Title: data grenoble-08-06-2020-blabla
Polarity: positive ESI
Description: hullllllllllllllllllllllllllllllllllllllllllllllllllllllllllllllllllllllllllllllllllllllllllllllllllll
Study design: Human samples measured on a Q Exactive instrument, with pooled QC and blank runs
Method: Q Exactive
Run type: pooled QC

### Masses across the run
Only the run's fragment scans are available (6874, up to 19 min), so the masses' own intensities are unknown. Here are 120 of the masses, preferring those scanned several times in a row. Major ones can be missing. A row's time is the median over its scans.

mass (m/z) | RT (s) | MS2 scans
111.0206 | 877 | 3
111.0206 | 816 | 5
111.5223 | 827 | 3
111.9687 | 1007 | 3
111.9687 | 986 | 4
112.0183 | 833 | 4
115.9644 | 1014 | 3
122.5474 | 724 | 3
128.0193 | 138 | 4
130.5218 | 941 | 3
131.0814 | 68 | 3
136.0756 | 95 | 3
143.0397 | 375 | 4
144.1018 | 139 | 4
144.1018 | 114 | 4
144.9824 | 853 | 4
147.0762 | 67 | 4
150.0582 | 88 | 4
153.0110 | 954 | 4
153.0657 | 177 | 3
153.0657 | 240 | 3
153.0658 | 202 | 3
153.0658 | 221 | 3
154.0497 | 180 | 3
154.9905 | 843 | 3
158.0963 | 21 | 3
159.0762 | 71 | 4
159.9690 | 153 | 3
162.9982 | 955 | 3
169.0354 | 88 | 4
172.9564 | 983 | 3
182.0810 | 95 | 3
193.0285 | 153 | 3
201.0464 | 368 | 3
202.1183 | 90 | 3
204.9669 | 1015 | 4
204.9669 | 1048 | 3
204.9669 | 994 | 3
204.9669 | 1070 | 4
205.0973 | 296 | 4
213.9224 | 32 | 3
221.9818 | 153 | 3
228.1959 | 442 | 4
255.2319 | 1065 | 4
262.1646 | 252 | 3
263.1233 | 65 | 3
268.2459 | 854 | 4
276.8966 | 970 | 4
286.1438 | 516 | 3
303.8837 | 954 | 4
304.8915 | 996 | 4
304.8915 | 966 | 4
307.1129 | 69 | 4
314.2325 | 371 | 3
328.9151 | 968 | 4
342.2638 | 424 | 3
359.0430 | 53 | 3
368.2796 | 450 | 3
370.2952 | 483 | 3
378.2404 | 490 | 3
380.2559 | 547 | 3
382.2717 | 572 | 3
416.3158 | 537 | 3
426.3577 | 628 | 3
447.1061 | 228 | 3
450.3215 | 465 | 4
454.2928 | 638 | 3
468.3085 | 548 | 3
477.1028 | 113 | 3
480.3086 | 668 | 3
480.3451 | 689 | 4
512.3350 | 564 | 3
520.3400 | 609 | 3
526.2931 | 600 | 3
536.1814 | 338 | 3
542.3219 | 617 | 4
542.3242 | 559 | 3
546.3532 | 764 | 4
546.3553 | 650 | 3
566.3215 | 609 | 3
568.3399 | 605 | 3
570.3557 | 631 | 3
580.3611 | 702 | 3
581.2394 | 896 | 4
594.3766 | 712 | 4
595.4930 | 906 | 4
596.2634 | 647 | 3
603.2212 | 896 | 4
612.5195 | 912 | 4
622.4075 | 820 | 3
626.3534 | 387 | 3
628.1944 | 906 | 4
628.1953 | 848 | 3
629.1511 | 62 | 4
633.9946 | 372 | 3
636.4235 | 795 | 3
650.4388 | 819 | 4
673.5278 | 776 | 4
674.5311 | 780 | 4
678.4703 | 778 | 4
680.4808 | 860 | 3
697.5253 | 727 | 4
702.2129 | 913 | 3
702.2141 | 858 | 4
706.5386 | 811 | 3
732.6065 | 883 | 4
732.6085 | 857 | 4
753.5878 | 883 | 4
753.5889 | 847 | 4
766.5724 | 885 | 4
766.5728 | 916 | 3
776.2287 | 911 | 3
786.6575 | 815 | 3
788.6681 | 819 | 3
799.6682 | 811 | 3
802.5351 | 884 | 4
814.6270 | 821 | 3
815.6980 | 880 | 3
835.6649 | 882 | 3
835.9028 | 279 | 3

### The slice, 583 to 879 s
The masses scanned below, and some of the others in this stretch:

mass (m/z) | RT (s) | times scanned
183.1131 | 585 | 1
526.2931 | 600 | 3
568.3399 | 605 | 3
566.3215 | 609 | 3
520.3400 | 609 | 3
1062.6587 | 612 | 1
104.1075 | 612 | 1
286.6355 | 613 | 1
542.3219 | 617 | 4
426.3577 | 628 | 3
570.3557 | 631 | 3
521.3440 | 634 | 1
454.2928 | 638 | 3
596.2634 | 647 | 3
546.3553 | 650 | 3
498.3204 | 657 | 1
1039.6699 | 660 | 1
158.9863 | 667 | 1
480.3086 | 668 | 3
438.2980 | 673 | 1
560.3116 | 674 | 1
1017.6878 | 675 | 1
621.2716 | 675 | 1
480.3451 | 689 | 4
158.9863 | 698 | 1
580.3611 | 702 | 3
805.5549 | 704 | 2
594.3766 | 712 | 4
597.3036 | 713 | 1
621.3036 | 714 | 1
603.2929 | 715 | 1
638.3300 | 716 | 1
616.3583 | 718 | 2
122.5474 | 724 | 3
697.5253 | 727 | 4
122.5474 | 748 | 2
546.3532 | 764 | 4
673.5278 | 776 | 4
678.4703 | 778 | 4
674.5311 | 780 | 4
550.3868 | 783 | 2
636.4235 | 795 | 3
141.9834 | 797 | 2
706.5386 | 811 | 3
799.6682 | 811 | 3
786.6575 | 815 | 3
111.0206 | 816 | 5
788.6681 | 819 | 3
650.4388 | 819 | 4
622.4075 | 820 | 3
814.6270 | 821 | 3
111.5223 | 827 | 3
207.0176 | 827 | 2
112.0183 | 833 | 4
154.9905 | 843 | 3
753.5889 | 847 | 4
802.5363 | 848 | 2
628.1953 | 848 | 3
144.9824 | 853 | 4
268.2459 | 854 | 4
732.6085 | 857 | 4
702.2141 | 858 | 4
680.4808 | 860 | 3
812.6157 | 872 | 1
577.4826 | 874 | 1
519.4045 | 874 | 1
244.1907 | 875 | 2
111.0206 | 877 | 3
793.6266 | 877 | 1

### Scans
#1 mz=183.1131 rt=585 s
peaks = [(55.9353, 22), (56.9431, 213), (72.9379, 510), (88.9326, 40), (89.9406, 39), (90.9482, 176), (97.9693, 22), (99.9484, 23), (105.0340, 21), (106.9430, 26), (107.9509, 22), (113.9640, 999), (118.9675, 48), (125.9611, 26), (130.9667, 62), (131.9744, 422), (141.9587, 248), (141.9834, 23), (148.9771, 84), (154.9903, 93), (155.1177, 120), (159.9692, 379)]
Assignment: Likely inorganic or metal-containing ion. Confidence 0.80.

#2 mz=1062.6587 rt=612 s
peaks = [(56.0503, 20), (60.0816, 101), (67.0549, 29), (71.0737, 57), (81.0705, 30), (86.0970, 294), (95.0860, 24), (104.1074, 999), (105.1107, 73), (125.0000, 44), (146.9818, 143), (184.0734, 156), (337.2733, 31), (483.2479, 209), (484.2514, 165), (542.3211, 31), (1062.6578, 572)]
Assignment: Best ion formula, uncertain: C52H100N2NaO14P2+. What was isolated is the M+1 isotope of that ion. Confidence 0.78.

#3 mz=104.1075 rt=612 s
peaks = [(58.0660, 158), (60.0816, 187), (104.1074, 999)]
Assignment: Ion formula C5H14NO+; adduct and structure open. This scan alone may not settle the call. Confidence 0.98.
Annotated peaks: 58.0660 C3H8N+ loss of C2H6O; 60.0816 C3H10N+ loss of C2H4O; 104.1074 precursor

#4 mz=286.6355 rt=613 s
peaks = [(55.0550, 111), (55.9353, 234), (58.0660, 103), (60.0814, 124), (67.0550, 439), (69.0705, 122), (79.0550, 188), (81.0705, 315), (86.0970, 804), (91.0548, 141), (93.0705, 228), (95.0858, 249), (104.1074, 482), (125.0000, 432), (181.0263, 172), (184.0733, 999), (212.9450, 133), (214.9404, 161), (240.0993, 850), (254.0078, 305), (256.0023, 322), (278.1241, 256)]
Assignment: By mass alone: 86.0970 C5H12N+, 81.0705 C6H9+, 79.0550 C6H7+, 69.0705 C5H9+, 67.0550 C5H7+, 60.0814 C3H10N+, 55.0550 C4H7+.

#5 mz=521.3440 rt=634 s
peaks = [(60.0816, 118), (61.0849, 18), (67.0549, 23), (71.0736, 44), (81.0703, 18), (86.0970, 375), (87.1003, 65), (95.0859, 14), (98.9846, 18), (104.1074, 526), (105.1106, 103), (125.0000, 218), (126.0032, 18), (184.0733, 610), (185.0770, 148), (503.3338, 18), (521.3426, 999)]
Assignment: Best ion formula, uncertain: C26H51NO7P+. What was isolated is the M+1 isotope of that ion. Confidence 0.62.

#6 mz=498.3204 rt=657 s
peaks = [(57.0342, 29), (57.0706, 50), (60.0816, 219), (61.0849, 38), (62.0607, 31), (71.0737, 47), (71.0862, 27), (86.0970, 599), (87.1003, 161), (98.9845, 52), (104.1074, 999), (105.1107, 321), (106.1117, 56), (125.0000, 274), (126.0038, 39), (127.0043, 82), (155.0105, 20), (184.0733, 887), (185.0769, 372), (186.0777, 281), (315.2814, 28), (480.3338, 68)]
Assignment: Tentatively the lipid LPC 15:0;O (C23H48NO8P, [M+H]+). Confidence 0.80.
Annotated peaks: 57.0706 C4H9+; 60.0816 C3H10N+; 86.0970 C5H12N+; 98.9845 H4O4P+; 104.1074 C5H14NO+; 125.0000 C2H6O4P+; 184.0733 C5H15NO4P+

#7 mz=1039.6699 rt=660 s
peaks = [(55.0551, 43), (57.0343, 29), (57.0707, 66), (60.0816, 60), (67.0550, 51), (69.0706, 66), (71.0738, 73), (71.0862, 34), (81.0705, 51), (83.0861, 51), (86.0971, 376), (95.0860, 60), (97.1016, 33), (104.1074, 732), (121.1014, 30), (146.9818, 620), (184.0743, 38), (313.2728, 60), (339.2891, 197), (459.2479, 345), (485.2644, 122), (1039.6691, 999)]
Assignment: By mass alone: 104.1074 C5H14NO+, 95.0860 C7H11+, 86.0971 C5H12N+, 83.0861 C6H11+, 81.0705 C6H9+, 69.0706 C5H9+, 67.0550 C5H7+, 57.0707 C4H9+. Commonly read as 104.1074 (choline), though other structures fit.

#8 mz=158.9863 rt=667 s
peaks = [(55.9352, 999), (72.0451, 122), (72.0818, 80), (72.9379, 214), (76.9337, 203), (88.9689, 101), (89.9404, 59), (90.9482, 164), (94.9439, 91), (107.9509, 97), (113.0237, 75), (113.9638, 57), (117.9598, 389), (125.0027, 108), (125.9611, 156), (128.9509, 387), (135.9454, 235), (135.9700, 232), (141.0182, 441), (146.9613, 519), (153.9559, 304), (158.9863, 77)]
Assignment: Likely inorganic or metal-containing ion. Confidence 0.80.

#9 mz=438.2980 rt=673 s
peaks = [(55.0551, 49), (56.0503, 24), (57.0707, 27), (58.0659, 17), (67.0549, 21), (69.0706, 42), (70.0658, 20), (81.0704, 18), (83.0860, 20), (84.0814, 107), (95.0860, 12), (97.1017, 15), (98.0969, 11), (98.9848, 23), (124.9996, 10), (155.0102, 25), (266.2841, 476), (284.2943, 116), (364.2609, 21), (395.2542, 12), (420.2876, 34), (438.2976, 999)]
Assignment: Ion formula C21H45NO6P+; adduct and structure open.

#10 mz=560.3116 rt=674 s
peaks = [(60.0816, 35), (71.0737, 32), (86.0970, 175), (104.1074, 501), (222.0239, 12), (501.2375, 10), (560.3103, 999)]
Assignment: Likely the lipid LPC 18:1 (C26H52NO7P, [M+K]+). Confidence 0.88.
Annotated peaks: 60.0816 C3H10N+; 86.0970 C5H12N+; 104.1074 C5H14NO+; 560.3103 precursor

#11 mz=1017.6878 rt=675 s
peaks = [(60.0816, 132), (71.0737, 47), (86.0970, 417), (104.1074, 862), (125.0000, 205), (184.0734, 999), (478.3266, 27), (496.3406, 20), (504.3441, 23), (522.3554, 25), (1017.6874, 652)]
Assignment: By mass alone: 104.1074 C5H14NO+, 86.0970 C5H12N+. Commonly read as 104.1074 (choline), though other structures fit.

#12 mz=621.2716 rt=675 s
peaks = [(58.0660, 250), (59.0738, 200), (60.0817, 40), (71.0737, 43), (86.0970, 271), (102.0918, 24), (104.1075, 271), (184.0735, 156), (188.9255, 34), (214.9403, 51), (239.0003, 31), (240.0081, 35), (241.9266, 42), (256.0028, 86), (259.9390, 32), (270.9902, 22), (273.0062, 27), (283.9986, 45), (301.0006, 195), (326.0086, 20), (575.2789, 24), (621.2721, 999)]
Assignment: By mass alone: 104.1075 C5H14NO+, 102.0918 C5H12NO+, 86.0970 C5H12N+. Commonly read as 104.1075 (choline), though other structures fit.

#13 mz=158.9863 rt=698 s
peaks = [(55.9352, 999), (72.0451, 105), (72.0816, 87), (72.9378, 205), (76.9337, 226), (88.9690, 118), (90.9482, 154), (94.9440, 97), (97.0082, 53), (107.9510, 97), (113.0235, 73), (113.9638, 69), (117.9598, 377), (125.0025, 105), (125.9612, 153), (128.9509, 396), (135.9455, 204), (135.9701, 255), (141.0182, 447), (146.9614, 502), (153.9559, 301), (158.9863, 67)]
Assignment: Likely inorganic or metal-containing ion. Confidence 0.80.

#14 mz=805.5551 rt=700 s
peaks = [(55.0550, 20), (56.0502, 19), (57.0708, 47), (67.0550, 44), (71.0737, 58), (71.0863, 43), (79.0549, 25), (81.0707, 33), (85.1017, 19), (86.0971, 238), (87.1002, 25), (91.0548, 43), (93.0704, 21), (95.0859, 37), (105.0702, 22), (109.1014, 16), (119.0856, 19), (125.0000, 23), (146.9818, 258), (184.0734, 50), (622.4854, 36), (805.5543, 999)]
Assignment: Likely the lipid PC 36:4 (C44H80NO8P, [M+Na]+). What was isolated is the M+1 isotope of that ion. Confidence 0.82.

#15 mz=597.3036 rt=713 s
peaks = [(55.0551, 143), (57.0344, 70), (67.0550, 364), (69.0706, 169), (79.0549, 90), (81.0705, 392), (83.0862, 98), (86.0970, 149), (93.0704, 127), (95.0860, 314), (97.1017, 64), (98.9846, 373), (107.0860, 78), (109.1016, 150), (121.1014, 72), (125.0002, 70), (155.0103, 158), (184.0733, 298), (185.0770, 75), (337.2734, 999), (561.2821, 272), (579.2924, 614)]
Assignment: By mass alone: 121.1014 C9H13+, 109.1016 C8H13+, 107.0860 C8H11+, 97.1017 C7H13+, 95.0860 C7H11+, 93.0704 C7H9+, 86.0970 C5H12N+, 83.0862 C6H11+, 81.0705 C6H9+, 79.0549 C6H7+, 69.0706 C5H9+, 67.0550 C5H7+.

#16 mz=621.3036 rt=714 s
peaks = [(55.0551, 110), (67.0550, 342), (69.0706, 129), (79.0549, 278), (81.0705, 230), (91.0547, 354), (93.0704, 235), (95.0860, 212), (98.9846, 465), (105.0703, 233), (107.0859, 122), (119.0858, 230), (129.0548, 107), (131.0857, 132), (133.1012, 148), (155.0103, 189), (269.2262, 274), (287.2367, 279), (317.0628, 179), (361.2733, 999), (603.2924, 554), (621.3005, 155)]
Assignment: Ion formula C29H50O12P+; adduct and structure open. Confidence 0.99.
Annotated peaks: 55.0551 C4H7+; 67.0550 C5H7+; 69.0706 C5H9+; 79.0549 C6H7+; 81.0705 C6H9+; 91.0547 C7H7+; 93.0704 C7H9+; 95.0860 C7H11+; 98.9846 H4O4P+; 105.0703 C8H9+; 107.0859 C8H11+; 119.0858 C9H11+; 129.0548 C6H9O3+; 131.0857 C10H11+; 133.1012 C10H13+; 155.0103 C3H8O5P+; 621.3005 precursor

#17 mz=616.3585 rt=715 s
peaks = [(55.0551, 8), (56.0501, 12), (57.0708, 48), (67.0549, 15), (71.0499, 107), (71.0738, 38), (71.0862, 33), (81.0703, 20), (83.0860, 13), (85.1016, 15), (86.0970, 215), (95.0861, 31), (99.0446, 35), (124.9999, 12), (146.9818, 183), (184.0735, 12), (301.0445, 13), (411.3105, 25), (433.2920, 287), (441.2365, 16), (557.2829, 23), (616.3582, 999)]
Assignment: Ion formula C29H56NNaO9P+; adduct and structure open. Confidence 0.99.
Annotated peaks: 56.0501 C3H6N+; 57.0708 C4H9+; 67.0549 C5H7+; 71.0499 C4H7O+; 71.0862 C5H11+; 81.0703 C6H9+; 83.0860 C6H11+; 85.1016 C6H13+; 86.0970 C5H12N+; 95.0861 C7H11+; 99.0446 C5H7O2+; 146.9818 C2H5NaO4P+; 616.3582 precursor

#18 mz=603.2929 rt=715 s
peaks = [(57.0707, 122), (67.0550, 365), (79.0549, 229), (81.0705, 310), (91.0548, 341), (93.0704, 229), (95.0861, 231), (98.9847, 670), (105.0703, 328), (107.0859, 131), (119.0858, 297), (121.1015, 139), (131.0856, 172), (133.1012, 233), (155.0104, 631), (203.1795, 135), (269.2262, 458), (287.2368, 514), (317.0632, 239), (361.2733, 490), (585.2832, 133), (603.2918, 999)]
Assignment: Best ion formula, uncertain: C29H48O11P+. Confidence 0.69.
Annotated peaks: 57.0707 C4H9+; 67.0550 C5H7+; 79.0549 C6H7+; 81.0705 C6H9+; 91.0548 C7H7+; 93.0704 C7H9+; 95.0861 C7H11+; 98.9847 H4O4P+; 105.0703 C8H9+; 107.0859 C8H11+; 119.0858 C9H11+; 121.1015 C9H13+; 131.0856 C10H11+; 133.1012 C10H13+; 155.0104 C3H8O5P+; 203.1795 C15H23+; 317.0632 C9H18O10P+; 585.2832 C29H46O10P+ loss of H2O; 603.2918 precursor

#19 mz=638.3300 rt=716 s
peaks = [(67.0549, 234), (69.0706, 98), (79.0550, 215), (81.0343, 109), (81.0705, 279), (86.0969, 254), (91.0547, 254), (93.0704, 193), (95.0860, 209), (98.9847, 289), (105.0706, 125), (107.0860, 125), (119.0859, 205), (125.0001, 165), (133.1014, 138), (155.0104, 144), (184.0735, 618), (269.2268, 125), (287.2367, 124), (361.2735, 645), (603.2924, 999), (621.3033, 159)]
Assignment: Best ion formula, uncertain: C29H53NO12P+. Confidence 0.89.
Annotated peaks: 67.0549 C5H7+; 69.0706 C5H9+; 79.0550 C6H7+; 81.0343 C5H5O+; 81.0705 C6H9+; 91.0547 C7H7+; 93.0704 C7H9+; 95.0860 C7H11+; 98.9847 H4O4P+; 105.0706 C8H9+; 107.0860 C8H11+; 119.0859 C9H11+; 125.0001 C2H6O4P+; 133.1014 C10H13+; 155.0104 C3H8O5P+; 184.0735 C5H15NO4P+; 269.2268 C20H29+

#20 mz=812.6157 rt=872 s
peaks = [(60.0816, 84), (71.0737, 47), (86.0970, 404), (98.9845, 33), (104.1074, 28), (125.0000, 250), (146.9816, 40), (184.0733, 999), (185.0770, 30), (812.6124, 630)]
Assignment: By mass alone: 86.0970 C5H12N+, 60.0816 C3H10N+.

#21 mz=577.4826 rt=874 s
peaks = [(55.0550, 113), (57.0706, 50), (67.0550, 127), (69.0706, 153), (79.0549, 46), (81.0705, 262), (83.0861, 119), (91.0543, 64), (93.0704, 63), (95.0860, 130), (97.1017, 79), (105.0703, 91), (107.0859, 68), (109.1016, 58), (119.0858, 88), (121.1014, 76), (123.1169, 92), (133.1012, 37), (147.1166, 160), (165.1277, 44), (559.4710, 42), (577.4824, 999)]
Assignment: Best ion formula, uncertain: C36H65O5+. This spectrum alone may not be enough to confirm it. Confidence 0.63.
Annotated peaks: 55.0550 C4H7+; 57.0706 C4H9+; 67.0550 C5H7+; 69.0706 C5H9+; 79.0549 C6H7+; 81.0705 C6H9+; 83.0861 C6H11+; 91.0543 C7H7+; 93.0704 C7H9+; 95.0860 C7H11+; 97.1017 C7H13+; 105.0703 C8H9+; 107.0859 C8H11+; 109.1016 C8H13+; 119.0858 C9H11+; 121.1014 C9H13+; 123.1169 C9H15+; 133.1012 C10H13+; 147.1166 C11H15+; 165.1277 C11H17O+; 577.4824 precursor

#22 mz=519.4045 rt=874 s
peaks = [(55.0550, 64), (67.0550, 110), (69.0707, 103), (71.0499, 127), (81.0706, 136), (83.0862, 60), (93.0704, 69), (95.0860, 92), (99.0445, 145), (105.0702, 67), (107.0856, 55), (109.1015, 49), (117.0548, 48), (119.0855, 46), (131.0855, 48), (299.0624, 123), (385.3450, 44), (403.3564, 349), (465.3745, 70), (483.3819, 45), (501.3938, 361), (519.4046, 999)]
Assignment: Best ion formula, uncertain: C32H55O5+. Confidence 0.54.
Annotated peaks: 55.0550 C4H7+; 67.0550 C5H7+; 69.0707 C5H9+; 71.0499 C4H7O+; 81.0706 C6H9+; 83.0862 C6H11+; 93.0704 C7H9+; 95.0860 C7H11+; 99.0445 C5H7O2+; 105.0702 C8H9+; 107.0856 C8H11+; 109.1015 C8H13+; 117.0548 C5H9O3+; 119.0855 C9H11+; 131.0855 C10H11+; 465.3745 C32H49O2+ loss of 3 H2O; 519.4046 precursor

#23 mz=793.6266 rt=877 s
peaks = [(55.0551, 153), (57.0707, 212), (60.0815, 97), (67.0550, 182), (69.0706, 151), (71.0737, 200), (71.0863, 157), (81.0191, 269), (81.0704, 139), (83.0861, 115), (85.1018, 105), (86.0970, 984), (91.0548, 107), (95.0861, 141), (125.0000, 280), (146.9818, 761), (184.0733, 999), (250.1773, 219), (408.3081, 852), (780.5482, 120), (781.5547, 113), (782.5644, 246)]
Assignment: By mass alone: 95.0861 C7H11+, 91.0548 C7H7+, 86.0970 C5H12N+, 85.1018 C6H13+, 83.0861 C6H11+, 81.0704 C6H9+, 71.0863 C5H11+, 69.0706 C5H9+, 67.0550 C5H7+, 60.0815 C3H10N+.

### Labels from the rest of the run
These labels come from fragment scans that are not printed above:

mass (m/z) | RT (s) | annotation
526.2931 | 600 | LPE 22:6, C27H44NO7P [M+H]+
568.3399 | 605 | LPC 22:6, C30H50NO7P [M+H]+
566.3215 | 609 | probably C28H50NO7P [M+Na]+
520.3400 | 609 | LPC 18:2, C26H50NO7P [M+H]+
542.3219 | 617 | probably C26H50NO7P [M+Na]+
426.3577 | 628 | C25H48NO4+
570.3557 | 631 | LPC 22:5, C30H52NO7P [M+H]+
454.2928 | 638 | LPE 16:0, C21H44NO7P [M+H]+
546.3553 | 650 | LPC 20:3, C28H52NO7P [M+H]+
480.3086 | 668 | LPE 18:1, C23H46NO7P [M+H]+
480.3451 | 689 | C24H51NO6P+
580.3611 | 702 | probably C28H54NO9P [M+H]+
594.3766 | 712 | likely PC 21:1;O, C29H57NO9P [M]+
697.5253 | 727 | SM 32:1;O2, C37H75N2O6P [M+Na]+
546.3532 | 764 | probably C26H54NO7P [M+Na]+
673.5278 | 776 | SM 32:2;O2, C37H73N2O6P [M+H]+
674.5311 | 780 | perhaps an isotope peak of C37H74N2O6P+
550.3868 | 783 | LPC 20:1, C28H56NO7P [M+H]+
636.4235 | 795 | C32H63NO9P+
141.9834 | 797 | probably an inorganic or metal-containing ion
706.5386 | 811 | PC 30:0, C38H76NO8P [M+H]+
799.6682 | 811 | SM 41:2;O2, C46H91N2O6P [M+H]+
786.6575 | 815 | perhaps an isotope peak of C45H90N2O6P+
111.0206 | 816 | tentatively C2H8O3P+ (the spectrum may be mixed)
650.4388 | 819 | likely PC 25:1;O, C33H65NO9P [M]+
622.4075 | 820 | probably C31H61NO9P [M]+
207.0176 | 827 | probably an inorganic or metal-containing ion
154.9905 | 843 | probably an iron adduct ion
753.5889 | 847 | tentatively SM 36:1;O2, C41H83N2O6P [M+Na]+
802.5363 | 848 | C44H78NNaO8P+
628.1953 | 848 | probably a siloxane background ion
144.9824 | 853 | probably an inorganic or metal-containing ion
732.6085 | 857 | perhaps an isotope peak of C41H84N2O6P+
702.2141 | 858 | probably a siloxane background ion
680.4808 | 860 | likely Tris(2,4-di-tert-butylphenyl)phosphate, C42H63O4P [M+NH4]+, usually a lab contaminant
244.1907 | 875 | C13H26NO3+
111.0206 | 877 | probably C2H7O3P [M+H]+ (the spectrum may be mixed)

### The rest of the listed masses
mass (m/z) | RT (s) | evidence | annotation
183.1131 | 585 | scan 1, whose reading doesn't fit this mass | not assigned
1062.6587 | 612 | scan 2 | perhaps an isotope peak of C52H100N2NaO14P2+
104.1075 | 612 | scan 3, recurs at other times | probably C5H14NO+ (perhaps background, or a peak's tail)
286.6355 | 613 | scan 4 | not assigned
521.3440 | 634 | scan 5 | perhaps an isotope peak of C26H51NO7P+
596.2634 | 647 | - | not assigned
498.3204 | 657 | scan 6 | tentatively LPC 15:0;O, C23H48NO8P [M+H]+
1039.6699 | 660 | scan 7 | not assigned
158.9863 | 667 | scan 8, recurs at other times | probably an inorganic or metal-containing ion (perhaps background, or a peak's tail)
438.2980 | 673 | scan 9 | probably C21H45NO6P+
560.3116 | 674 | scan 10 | likely LPC 18:1, C26H52NO7P [M+K]+
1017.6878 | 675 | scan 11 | not assigned
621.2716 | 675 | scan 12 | not assigned
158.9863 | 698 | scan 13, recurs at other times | probably an inorganic or metal-containing ion (perhaps background, or a peak's tail)
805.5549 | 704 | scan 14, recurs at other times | perhaps an isotope peak of C44H80NNaO8P+ (perhaps background, or a peak's tail)
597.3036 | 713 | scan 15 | not assigned
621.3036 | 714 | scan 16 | C29H50O12P+
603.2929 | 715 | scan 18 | tentatively C29H48O11P+
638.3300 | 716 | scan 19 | tentatively C29H53NO12P+
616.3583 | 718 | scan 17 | C29H56NNaO9P+
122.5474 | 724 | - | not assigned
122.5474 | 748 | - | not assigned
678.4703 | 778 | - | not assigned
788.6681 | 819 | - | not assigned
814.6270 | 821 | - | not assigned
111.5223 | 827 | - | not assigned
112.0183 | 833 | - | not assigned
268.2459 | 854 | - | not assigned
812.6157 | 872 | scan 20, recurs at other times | not assigned (perhaps background, or a peak's tail)
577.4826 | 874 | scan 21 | tentatively C36H65O5+
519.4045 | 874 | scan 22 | tentatively C32H55O5+
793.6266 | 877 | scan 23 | not assigned